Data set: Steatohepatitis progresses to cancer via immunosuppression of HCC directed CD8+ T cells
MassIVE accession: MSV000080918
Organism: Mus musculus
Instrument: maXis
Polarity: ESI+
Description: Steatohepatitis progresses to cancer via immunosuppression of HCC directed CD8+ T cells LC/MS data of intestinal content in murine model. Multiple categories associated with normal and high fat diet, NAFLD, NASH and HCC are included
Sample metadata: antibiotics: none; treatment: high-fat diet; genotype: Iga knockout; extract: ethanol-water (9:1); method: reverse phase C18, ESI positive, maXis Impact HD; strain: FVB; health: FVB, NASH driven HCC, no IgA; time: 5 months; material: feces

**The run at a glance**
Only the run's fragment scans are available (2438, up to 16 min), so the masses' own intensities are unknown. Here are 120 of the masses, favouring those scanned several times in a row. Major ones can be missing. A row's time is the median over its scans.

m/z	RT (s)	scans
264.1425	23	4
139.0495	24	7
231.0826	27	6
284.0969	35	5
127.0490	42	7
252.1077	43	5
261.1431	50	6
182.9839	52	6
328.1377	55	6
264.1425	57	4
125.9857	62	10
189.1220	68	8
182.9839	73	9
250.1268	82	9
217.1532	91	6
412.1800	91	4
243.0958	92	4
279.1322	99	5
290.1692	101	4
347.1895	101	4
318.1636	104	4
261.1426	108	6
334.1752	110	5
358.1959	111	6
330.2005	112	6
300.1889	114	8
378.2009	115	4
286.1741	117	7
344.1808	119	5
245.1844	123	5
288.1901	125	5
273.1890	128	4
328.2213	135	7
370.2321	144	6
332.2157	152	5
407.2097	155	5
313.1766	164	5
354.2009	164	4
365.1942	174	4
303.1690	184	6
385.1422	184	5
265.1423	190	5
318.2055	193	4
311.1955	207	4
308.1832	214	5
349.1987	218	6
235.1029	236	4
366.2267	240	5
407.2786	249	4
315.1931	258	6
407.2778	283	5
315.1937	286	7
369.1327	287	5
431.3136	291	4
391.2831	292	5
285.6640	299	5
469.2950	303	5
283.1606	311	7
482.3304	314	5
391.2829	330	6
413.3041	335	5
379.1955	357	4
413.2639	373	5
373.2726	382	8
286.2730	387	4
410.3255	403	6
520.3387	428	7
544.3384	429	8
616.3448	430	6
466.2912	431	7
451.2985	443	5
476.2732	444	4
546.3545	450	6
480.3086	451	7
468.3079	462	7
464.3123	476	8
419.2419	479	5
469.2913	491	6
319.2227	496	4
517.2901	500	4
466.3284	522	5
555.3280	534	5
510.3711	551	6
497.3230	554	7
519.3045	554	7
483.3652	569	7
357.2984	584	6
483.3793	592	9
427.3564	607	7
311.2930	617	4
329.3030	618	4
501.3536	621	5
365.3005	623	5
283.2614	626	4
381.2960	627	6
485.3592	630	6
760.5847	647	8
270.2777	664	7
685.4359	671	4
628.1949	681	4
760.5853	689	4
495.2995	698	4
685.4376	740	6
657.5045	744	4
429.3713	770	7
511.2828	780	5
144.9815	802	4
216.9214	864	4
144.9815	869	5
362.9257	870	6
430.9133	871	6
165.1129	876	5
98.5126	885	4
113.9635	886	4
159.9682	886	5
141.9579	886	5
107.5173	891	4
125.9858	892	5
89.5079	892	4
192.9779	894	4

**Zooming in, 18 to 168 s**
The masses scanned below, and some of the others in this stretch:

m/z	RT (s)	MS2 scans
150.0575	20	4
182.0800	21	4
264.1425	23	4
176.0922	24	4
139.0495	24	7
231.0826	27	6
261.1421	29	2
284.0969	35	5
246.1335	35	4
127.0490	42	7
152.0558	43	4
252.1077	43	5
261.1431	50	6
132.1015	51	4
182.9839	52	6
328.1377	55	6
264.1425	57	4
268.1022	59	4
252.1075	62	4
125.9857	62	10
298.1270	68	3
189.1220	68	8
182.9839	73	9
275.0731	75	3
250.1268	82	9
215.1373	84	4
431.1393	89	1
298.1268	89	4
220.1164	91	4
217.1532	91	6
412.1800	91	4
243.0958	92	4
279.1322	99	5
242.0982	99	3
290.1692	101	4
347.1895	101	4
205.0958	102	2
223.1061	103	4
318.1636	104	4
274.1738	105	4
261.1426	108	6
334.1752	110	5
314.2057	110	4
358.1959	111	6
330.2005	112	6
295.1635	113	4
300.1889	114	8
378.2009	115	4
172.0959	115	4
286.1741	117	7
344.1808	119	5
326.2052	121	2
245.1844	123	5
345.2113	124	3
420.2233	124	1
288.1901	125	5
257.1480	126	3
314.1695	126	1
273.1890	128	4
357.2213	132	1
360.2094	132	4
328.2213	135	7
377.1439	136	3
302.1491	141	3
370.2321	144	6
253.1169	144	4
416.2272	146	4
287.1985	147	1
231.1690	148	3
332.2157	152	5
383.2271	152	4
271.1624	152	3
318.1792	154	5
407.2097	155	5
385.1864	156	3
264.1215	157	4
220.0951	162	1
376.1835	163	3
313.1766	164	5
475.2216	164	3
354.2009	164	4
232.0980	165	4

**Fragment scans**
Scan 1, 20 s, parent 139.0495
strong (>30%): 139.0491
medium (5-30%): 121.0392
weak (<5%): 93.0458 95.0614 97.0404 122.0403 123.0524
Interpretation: Urocanic acid, C6H6N2O2, [M+H]+, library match (level 2). SMILES c1[nH]cnc1C=CC(=O)O.
Fragment ions:
- 93.0458 = C5H5N2+ loss of CH2O2
- 95.0614 = C5H7N2+ loss of CO2
- 97.0404 = C4H5N2O+ loss of C2H2O
- 121.0392 = C6H5N2O+ loss of H2O
- 139.0491 = precursor

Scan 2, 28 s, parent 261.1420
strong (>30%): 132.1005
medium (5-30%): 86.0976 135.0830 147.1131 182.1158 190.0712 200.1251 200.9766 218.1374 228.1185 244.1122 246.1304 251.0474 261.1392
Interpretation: C11H21N2O5+; most likely C11H20N2O5 as [M+H]+. No structure assigned. This scan alone may not settle the call.
Chance of each structure for C11H20N2O5 [M+H]+:
- gamma-Glutamylleucine, CC(C)CC(NC(=O)CCC(N)C(=O)O)C(=O)O 17%
- gamma-Glu-Ile, CCC(C)C(NC(=O)CCC(N)C(=O)O)C(=O)O 7%
- 2-[[(4S)-4-amino-4-carboxybutanoyl]amino]hexanoic acid, CCCCC(NC(=O)CCC(N)C(=O)O)C(=O)O 4%
- Glu-Leu, CC(C)CC(NC(=O)C(N)CCC(=O)O)C(=O)O 3%
- not listed 69%
Fragment ions:
- 86.0976 = C5H12N+ loss of C6H9NO5
- 132.1005 = C6H14NO2+ loss of C5H7NO3
- 147.1131 = C6H15N2O2+ loss of C5H6O3
- 182.1158 = C10H16NO2+ loss of CH5NO3
- 190.0712 = C7H12NO5+ loss of C4H9N
- 218.1374 = C10H20NO4+ loss of HNCO

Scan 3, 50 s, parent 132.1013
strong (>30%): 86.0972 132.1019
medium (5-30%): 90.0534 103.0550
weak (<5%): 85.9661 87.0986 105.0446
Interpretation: C6H14NO2+; most likely C6H13NO2 as [M+H]+. No structure assigned. Likely class: Carboxylic acids and derivatives.
Chance of each structure for C6H13NO2 [M+H]+:
- Leucine, CC(C)CC(N)C(=O)O 29%
- not listed 71%
Fragment ions:
- 86.0972 = C5H12N+ loss of CH2O2
- 90.0534 = C3H8NO2+ loss of C3H6
- 132.1019 = precursor

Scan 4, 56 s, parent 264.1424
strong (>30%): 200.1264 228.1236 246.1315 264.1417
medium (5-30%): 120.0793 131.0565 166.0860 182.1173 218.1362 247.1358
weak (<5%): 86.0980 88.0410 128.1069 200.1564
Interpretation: C11H22NO6+; most likely C11H21NO6 as [M+H]+. No structure assigned. Likely class: Carboxylic acids and derivatives.
Chance of each structure for C11H21NO6 [M+H]+:
- CC(C)CC(NCC(=O)C(O)C(O)CO)C(=O)O 19%
- CC(C)CC(NCC1(O)OCC(O)C1O)C(=O)O (in silico) 11%
- CCC(C)C(NCC(=O)C(O)C(O)CO)C(=O)O 4%
- not listed 66%
Fragment ions:
- 120.0793 = C8H10N+
- 128.1069 = C7H14NO+ loss of C4H8O5
- 166.0860 = C9H12NO2+
- 182.1173 = C10H16NO2+
- 200.1264 = C10H18NO3+ loss of CH2O2 + H2O
- 218.1362 = C10H20NO4+ loss of CH2O2
- 228.1236 = C11H18NO4+ loss of 2 H2O
- 246.1315 = C11H20NO5+ loss of H2O
- 264.1417 = precursor

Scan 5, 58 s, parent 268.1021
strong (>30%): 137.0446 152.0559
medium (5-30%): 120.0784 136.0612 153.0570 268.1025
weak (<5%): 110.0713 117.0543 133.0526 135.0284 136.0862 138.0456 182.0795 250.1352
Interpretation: C10H14N5O4+; most likely C10H13N5O4 as [M+H]+. No structure assigned.
Chance of each structure for C10H13N5O4 [M+H]+:
- 2'-Deoxyguanosine, N=c1nc(O)c2ncn(C3CC(O)C(CO)O3)c2[nH]1 14%
- not listed 86%
Fragment ions:
- 136.0612 = C5H6N5+ loss of C5H8O4
- 137.0446 = C5H5N4O+ loss of C5H9NO3
- 152.0559 = C5H6N5O+ loss of C5H8O3
- 268.1025 = precursor

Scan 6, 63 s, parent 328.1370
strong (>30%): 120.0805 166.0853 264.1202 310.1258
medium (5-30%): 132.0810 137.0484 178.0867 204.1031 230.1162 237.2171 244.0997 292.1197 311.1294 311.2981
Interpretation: C15H22NO7+; most likely C15H21NO7 as [M+H]+. No structure assigned.
Chance of each structure for C15H21NO7 [M+H]+:
- O=CC(NC(Cc1ccccc1)C(=O)O)C(O)C(O)C(O)CO 20%
- not listed 80%
Fragment ions:
- 120.0805 = C8H10N+
- 132.0810 = C9H10N+ loss of C6H12O7
- 166.0853 = C9H12NO2+ loss of C6H10O5
- 178.0867 = C10H12NO2+ loss of C5H10O5
- 204.1031 = C12H14NO2+ loss of C3H8O5
- 230.1162 = C14H16NO2+
- 264.1202 = C14H18NO4+ loss of CH2O2 + H2O
- 292.1197 = C15H18NO5+ loss of 2 H2O
- 310.1258 = C15H20NO6+ loss of H2O

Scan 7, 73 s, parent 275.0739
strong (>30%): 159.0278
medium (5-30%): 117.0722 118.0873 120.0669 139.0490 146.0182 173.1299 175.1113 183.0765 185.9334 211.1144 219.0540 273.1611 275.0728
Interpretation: C10H12N4NaO4+; most likely C10H12N4O4 as [M+Na]+. No structure assigned. This ion alone may not settle the call.
Fragment ions:
- 159.0278 = C5H4N4NaO+ loss of C5H8O3
- 183.0765 = C8H11N2O3+ loss of C2HN2NaO
- 275.0728 = precursor

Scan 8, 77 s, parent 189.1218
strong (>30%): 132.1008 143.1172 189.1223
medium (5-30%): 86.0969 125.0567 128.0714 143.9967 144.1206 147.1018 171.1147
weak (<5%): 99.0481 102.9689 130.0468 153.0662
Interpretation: C8H17N2O3+; most likely C8H16N2O3 as [M+H]+. No structure assigned.
Chance of each structure for C8H16N2O3 [M+H]+:
- Gly-Ile, CCC(C)C(NC(=O)CN)C(=O)O 17%
- not listed 83%
Fragment ions:
- 86.0969 = C5H12N+ loss of C3H5NO3
- 128.0714 = C6H10NO2+ loss of C2H7NO
- 132.1008 = C6H14NO2+ loss of C2H3NO
- 143.1172 = C7H15N2O+ loss of CH2O2
- 147.1018 = C7H15O3+ loss of CH2N2
- 189.1223 = precursor

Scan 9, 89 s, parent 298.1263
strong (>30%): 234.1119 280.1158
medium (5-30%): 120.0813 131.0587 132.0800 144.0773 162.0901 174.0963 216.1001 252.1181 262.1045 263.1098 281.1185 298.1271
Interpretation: C14H20NO6+; most likely C14H19NO6 as [M+H]+. No structure assigned. Likely class: Carboxylic acids and derivatives.
Chance of each structure for C14H19NO6 [M+H]+:
- O=C(O)C(Cc1ccccc1)NCC1(O)OCC(O)C1O 24%
- O=C(O)C(Cc1ccccc1)NCC(=O)C(O)C(O)CO 19%
- not listed 57%
Fragment ions:
- 120.0813 = C8H10N+ loss of C6H10O6
- 132.0800 = C9H10N+ loss of C5H10O6
- 162.0901 = C10H12NO+ loss of C4H8O5
- 216.1001 = C13H14NO2+
- 234.1119 = C13H16NO3+ loss of CH2O2 + H2O
- 262.1045 = C14H16NO4+ loss of 2 H2O
- 280.1158 = C14H18NO5+ loss of H2O
- 298.1271 = precursor

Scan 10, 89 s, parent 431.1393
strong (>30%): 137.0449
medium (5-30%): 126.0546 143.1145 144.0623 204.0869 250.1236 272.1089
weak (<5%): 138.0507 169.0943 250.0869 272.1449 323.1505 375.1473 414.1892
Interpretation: C16H23N4O10+; most likely C16H22N4O10 as [M+H]+. No structure assigned. This scan alone may not settle the call.
Fragment ions:
- 126.0546 = C6H8NO2+
- 204.0869 = C8H14NO5+
- 272.1089 = C7H18N3O8+ loss of C9H5NO2

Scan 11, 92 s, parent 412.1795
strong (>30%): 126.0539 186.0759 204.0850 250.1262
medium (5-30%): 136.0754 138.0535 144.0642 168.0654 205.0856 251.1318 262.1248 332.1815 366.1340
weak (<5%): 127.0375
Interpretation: C16H30NO11+; most likely C16H29NO11 as [M+H]+. No structure assigned.
Chance of each structure for C16H29NO11 [M+H]+:
- CCOC1OC(CO)C(O)C(OC2OC(CO)C(O)C(O)C2O)C1NC(C)=O (in silico) 16%
- CCOC1OC(CO)C(O)C(OC2OC(CO)C(O)C(O)C2NC(C)=O)C1O 3%
- not listed 81%
Fragment ions:
- 126.0539 = C6H8NO2+
- 127.0375 = C6H7O3+
- 136.0754 = C8H10NO+
- 138.0535 = C7H8NO2+
- 144.0642 = C6H10NO3+
- 168.0654 = C8H10NO3+
- 186.0759 = C8H12NO4+
- 204.0850 = C8H14NO5+
- 250.1262 = C10H20NO6+ loss of C6H10O5

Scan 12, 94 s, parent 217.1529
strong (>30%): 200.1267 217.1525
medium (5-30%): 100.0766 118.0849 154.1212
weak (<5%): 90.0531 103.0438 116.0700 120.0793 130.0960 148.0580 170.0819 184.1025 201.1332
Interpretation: C10H21N2O3+; most likely C10H20N2O3 as [M+H]+. No structure assigned.
Chance of each structure for C10H20N2O3 [M+H]+:
- 2-(5-aminopentanoylamino)-3-methylbutanoic acid, CC(C)C(NC(=O)CCCCN)C(=O)O 14%
- not listed 86%
Fragment ions:
- 100.0766 = C5H10NO+ loss of C5H11NO2
- 116.0700 = C5H10NO2+ loss of C5H11NO
- 118.0849 = C5H12NO2+ loss of C5H9NO
- 154.1212 = C9H16NO+ loss of CH5NO2
- 200.1267 = C10H18NO3+ loss of NH3
- 217.1525 = precursor

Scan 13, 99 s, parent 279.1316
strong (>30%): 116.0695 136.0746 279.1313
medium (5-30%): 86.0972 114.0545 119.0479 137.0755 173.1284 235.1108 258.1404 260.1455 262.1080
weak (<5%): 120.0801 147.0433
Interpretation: Level 3: C14H18N2O4 | [M+H]+ | tyrosyl-proline or isomer | NC(Cc1ccc(O)cc1)C(=O)N1CCCC1C(=O)O.
Fragment ions:
- 86.0972 = C5H12N+ loss of C9H7NO4
- 114.0545 = C5H8NO2+ loss of C9H11NO2
- 116.0695 = C5H10NO2+ loss of C9H9NO2
- 119.0479 = C8H7O+ loss of C6H12N2O3
- 120.0801 = C8H10N+ loss of C6H9NO4
- 136.0746 = C8H10NO+ loss of C6H9NO3
- 147.0433 = C9H7O2+ loss of C5H12N2O2
- 262.1080 = C14H16NO4+ loss of NH3
- 279.1313 = precursor

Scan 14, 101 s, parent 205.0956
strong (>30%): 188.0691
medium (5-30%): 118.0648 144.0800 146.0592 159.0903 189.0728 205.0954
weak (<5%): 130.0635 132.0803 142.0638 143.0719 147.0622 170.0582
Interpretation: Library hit: Tryptophan; C11H12N2O2; [M+H]+; c1ccc2[nH]cc(CC(N)C(=O)O)c2c1. Could also be O=C(O)CNCc1c[nH]c2ccccc12.
Fragment ions:
- 118.0648 = C8H8N+ loss of C3H5NO2
- 132.0803 = C9H10N+ loss of C2H3NO2
- 144.0800 = C10H10N+ loss of CH3NO2
- 146.0592 = C9H8NO+ loss of C2H5NO
- 159.0903 = C10H11N2+ loss of CH2O2
- 170.0582 = C11H8NO+ loss of H2O + NH3
- 188.0691 = C11H10NO2+ loss of NH3
- 205.0954 = precursor

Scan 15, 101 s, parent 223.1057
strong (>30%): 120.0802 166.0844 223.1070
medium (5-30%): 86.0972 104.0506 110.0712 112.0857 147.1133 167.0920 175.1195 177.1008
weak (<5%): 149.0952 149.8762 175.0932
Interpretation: [M+H]+ of C11H14N2O3: Glycyl-phenylalanine, NCC(=O)NC(Cc1ccccc1)C(=O)O, or an isomer much like it.
Fragment ions:
- 86.0972 = C5H12N+ loss of C6H3NO3
- 104.0506 = C7H6N+ loss of C4H9NO3
- 120.0802 = C8H10N+ loss of C3H5NO3
- 149.0952 = C10H13O+ loss of CH2N2O2
- 166.0844 = C9H12NO2+ loss of C2H3NO
- 177.1008 = C10H13N2O+ loss of CH2O2
- 223.1070 = precursor

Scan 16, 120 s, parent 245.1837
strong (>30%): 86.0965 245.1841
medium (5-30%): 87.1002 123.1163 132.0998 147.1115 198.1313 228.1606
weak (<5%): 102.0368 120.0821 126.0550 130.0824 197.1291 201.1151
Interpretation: C12H25N2O3+; most likely C12H24N2O3 as [M+H]+. No structure assigned.
Chance of each structure for C12H24N2O3 [M+H]+:
- Leucylleucine, CC(C)CC(N)C(=O)NC(CC(C)C)C(=O)O 23%
- H-Leu-Ile-OH, CCC(C)C(NC(=O)C(N)CC(C)C)C(=O)O 8%
- not listed 69%
Fragment ions:
- 86.0965 = C5H12N+ loss of C7H13NO3
- 120.0821 = C8H10N+
- 123.1163 = C9H15+ loss of C3H10N2O3
- 126.0550 = C6H8NO2+
- 132.0998 = C6H14NO2+ loss of C6H11NO
- 147.1115 = C6H15N2O2+ loss of C6H10O
- 197.1291 = C10H17N2O2+
- 228.1606 = C12H22NO3+ loss of NH3
- 245.1841 = precursor

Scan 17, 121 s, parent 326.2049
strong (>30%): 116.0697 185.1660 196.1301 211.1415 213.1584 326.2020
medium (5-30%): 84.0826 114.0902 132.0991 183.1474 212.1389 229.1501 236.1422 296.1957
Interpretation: Formula candidates: C16H28N3O4+, score 0.17. Mass differences fit CH2O to 296.1957. Fragments with one fitting formula: 116.0697 C5H10NO2+.

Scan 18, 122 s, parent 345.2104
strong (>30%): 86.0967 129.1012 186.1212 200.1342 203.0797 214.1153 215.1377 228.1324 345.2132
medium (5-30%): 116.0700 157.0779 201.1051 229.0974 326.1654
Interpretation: C15H29N4O5+; most likely C15H28N4O5 as [M+H]+. No structure assigned.
Fragment ions:
- 86.0967 = C5H12N+
- 116.0700 = C5H10NO2+
- 129.1012 = C6H13N2O+
- 186.1212 = C8H16N3O2+ loss of C7H13NO3
- 215.1377 = C10H19N2O3+ loss of C5H10N2O2
- 228.1324 = C10H18N3O3+ loss of C5H11NO2
- 345.2132 = precursor

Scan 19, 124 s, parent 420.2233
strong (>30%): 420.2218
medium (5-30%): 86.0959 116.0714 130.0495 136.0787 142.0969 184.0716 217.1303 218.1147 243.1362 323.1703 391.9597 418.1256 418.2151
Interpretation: Fragments with one fitting formula: 116.0714 C5H10NO2+, 86.0959 C5H12N+.

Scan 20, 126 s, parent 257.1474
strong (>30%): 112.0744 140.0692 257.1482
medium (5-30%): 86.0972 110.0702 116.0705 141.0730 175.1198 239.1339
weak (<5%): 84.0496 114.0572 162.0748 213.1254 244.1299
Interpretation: Ion formula C12H21N2O4+; adduct and structure open.
Fragment ions:
- 86.0972 = C5H12N+ loss of C7H9NO4
- 112.0744 = C6H10NO+ loss of C6H11NO3
- 116.0705 = C5H10NO2+ loss of C7H11NO2
- 140.0692 = C7H10NO2+ loss of C5H11NO2
- 162.0748 = C6H12NO4+ loss of C6H9N
- 257.1482 = precursor

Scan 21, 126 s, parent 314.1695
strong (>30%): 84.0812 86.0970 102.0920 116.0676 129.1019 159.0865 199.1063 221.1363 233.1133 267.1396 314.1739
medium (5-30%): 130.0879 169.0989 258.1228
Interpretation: Fragments with one fitting formula: 86.0970 C5H12N+, 84.0812 C5H10N+.

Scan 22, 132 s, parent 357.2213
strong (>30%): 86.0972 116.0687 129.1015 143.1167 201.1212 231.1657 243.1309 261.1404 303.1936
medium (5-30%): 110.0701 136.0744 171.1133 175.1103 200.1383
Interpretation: Fragments with one fitting formula: 116.0687 C5H10NO2+, 86.0972 C5H12N+.

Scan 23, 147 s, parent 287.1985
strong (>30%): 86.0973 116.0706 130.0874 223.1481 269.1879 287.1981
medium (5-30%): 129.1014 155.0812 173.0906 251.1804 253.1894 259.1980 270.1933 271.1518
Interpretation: Mass differences fit H2O to 269.1879. Fragments with one fitting formula: 130.0874 C6H12NO2+, 116.0706 C5H10NO2+, 86.0973 C5H12N+.

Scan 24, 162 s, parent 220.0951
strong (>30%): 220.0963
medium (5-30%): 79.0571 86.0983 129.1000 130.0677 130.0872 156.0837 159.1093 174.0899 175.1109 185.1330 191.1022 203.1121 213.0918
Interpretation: Ion formula probably C12H14NO3+. This scan alone may not settle the call.

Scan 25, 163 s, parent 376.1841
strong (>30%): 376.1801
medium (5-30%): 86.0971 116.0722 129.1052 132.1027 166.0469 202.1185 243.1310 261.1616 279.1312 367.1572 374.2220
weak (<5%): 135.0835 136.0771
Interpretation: Fragments with one fitting formula: 132.1027 C6H14NO2+, 86.0971 C5H12N+.

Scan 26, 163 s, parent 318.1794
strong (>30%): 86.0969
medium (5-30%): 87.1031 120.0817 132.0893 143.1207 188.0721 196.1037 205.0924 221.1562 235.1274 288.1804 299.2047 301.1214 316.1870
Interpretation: Ion formula C17H24N3O3+; adduct and structure open. This scan alone may not settle the call.

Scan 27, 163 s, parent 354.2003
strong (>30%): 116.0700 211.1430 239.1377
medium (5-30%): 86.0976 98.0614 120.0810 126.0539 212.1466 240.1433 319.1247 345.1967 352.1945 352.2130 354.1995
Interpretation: C17H28N3O5+; most likely C17H27N3O5 as [M+H]+. No structure assigned.
Chance of each structure for C17H27N3O5 [M+H]+:
- CCC(C)C(NC(=O)C1CCCN1C=O)C(=O)N1CCCC1C(=O)O (in silico) 12%
- CC(C)CC(NC(=O)C1CCCN1C=O)C(=O)N1CCCC1C(=O)O (in silico) 6%
- not listed 82%
Fragment ions:
- 86.0976 = C5H12N+
- 98.0614 = C5H8NO+
- 116.0700 = C5H10NO2+
- 120.0810 = C8H10N+
- 126.0539 = C6H8NO2+
- 211.1430 = C11H19N2O2+ loss of C6H9NO3
- 239.1377 = C12H19N2O3+ loss of C5H9NO2
- 354.1995 = precursor

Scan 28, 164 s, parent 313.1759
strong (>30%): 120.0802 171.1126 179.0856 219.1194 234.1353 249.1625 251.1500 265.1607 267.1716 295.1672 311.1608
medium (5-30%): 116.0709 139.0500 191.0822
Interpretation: Mass differences fit H2O to 295.1672, CH2O2 to 267.1716, CH2O2 + H2O to 249.1625. Fragments with one fitting formula: 116.0709 C5H10NO2+.

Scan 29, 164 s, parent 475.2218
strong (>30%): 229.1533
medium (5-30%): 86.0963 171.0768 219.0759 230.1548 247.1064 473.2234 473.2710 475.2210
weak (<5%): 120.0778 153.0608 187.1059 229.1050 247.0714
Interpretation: C20H35N4O7S+; most likely C20H34N4O7S as [M+H]+. No structure assigned. This scan alone may not settle the call.
Chance of each structure for C20H34N4O7S [M+H]+:
- CCC(C)C(NC(=O)C1CCCN1C(=O)C(CCSC)NC(=O)C(N)CC(=O)O)C(=O)O (in silico) 8%
- CSCCC(NC(=O)C(N)CC(=O)O)C(=O)N1CCCC1C(=O)NC(CC(C)C)C(=O)O (in silico) 3%
- not listed 89%
Fragment ions:
- 86.0963 = C5H12N+
- 171.0768 = C7H11N2O3+
- 219.0759 = C11H11N2O3+
- 229.1533 = C11H21N2O3+
- 247.1064 = C13H15N2O3+
- 475.2210 = precursor

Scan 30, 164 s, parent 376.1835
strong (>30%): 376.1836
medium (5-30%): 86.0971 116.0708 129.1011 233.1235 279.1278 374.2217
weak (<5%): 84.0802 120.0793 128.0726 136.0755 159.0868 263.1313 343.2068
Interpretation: Appears at about the same time as scan 27, and the two masses fit one molecule, C17H27N3O5, as [M+H]+ there and [M+Na]+ here. From this scan alone: C19H26N3O5+; most likely C19H25N3O5 as [M+H]+. No structure assigned. This scan alone may not settle the call.
Fragment ions:
- 84.0802 = C5H10N+
- 86.0971 = C5H12N+
- 116.0708 = C5H10NO2+
- 120.0793 = C8H10N+
- 129.1011 = C6H13N2O+
- 136.0755 = C8H10NO+
- 376.1836 = precursor

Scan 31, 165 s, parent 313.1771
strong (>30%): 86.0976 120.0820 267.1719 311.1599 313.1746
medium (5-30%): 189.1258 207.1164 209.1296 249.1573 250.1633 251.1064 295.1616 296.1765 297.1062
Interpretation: Formula candidates: C15H25N2O5+, score 0.15. Mass differences fit CH2O2 to 267.1719. Fragments with one fitting formula: 86.0976 C5H12N+.

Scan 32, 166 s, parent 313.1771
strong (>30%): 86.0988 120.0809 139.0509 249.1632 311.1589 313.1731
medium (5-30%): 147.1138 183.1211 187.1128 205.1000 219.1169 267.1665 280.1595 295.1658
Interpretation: Mass differences fit H2O to 295.1658, CH2O2 + H2O to 249.1632. Fragments with one fitting formula: 120.0809 C8H10N+.

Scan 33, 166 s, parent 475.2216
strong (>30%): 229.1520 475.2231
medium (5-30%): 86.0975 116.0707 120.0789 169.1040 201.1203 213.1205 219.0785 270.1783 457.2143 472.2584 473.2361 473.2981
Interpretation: C20H35N4O7S+; most likely C20H34N4O7S as [M+H]+. No structure assigned. This scan alone may not settle the call.
Chance of each structure for C20H34N4O7S [M+H]+:
- CCC(C)C(NC(=O)C1CCCN1C(=O)C(CCSC)NC(=O)C(N)CC(=O)O)C(=O)O (in silico) 8%
- CSCCC(NC(=O)C(N)CC(=O)O)C(=O)N1CCCC1C(=O)NC(CC(C)C)C(=O)O (in silico) 3%
- not listed 89%
Fragment ions:
- 86.0975 = C5H12N+
- 116.0707 = C5H10NO2+
- 120.0789 = C8H10N+
- 169.1040 = C10H17S+
- 229.1520 = C11H21N2O3+
- 270.1783 = C13H24N3O3+
- 457.2143 = C20H33N4O6S+ loss of H2O
- 475.2231 = precursor

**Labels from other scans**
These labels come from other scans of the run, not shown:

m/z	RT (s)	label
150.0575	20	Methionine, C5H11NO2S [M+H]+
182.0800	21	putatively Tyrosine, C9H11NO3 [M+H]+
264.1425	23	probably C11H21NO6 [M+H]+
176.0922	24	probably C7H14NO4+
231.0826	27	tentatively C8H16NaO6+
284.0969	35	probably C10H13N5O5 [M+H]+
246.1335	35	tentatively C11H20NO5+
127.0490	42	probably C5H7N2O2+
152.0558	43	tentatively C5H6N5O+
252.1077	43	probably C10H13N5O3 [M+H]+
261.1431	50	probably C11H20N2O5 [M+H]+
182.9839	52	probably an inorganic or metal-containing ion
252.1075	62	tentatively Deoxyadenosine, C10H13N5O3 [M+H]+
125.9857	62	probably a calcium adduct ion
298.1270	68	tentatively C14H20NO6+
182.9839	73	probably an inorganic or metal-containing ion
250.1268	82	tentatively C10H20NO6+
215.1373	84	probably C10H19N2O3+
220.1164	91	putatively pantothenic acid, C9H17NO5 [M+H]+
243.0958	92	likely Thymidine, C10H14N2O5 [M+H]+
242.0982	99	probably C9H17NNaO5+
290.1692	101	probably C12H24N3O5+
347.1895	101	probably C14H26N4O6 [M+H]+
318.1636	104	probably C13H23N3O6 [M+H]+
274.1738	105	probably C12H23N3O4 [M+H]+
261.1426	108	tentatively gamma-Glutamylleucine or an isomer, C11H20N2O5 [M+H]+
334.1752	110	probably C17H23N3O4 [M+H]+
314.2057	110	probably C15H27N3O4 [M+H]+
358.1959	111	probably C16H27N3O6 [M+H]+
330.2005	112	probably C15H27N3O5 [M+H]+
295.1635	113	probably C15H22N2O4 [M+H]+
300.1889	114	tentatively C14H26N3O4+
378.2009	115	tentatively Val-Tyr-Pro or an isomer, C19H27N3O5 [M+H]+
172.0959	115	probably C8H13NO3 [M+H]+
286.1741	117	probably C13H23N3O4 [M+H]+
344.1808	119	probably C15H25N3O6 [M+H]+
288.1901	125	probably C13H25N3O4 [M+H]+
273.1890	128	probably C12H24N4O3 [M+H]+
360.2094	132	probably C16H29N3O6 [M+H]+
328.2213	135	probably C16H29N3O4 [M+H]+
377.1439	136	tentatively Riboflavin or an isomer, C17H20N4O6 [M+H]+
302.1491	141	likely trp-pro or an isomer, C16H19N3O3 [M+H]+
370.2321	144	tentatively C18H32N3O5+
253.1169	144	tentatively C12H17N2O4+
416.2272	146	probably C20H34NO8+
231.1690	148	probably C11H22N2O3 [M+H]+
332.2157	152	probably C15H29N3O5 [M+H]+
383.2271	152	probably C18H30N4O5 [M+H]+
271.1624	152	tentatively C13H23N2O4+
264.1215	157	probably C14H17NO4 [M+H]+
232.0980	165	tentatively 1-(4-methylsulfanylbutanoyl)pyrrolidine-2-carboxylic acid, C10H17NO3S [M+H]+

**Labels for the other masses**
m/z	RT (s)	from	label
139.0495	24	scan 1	putatively Urocanic acid, C6H6N2O2 [M+H]+
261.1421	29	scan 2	probably C11H20N2O5 [M+H]+
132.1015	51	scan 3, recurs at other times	probably C6H13NO2 [M+H]+ (perhaps background, or a peak's tail)
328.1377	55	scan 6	probably C15H21NO7 [M+H]+
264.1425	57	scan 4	probably C11H21NO6 [M+H]+
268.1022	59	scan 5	probably C10H13N5O4 [M+H]+
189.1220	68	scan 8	probably C8H16N2O3 [M+H]+
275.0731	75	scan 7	probably C10H12N4O4 [M+Na]+
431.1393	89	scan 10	probably C16H22N4O10 [M+H]+
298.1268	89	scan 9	probably C14H19NO6 [M+H]+
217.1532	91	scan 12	probably C10H20N2O3 [M+H]+
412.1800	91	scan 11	probably C16H29NO11 [M+H]+
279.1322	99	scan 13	tentatively tyrosyl-proline or an isomer, C14H18N2O4 [M+H]+
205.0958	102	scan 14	putatively Tryptophan or an isomer, C11H12N2O2 [M+H]+
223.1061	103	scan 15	Glycyl-phenylalanine or an isomer, C11H14N2O3 [M+H]+
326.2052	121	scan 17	unlabelled
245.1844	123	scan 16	probably C12H24N2O3 [M+H]+
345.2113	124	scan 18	probably C15H28N4O5 [M+H]+
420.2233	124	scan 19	unlabelled
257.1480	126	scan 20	C12H21N2O4+
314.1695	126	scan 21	unlabelled
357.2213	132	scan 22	unlabelled
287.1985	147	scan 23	unlabelled
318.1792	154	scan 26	probably C17H24N3O3+
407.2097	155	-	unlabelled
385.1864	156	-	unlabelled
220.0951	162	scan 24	tentatively C12H14NO3+
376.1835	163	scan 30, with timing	probably C19H25N3O5 [M+H]+, though it may just be [M+Na]+ of the molecule that gives 354.2009 (C17H27N3O5)
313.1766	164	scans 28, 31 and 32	unlabelled
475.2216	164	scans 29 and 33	probably C20H34N4O7S [M+H]+
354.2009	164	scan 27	probably C17H27N3O5 [M+H]+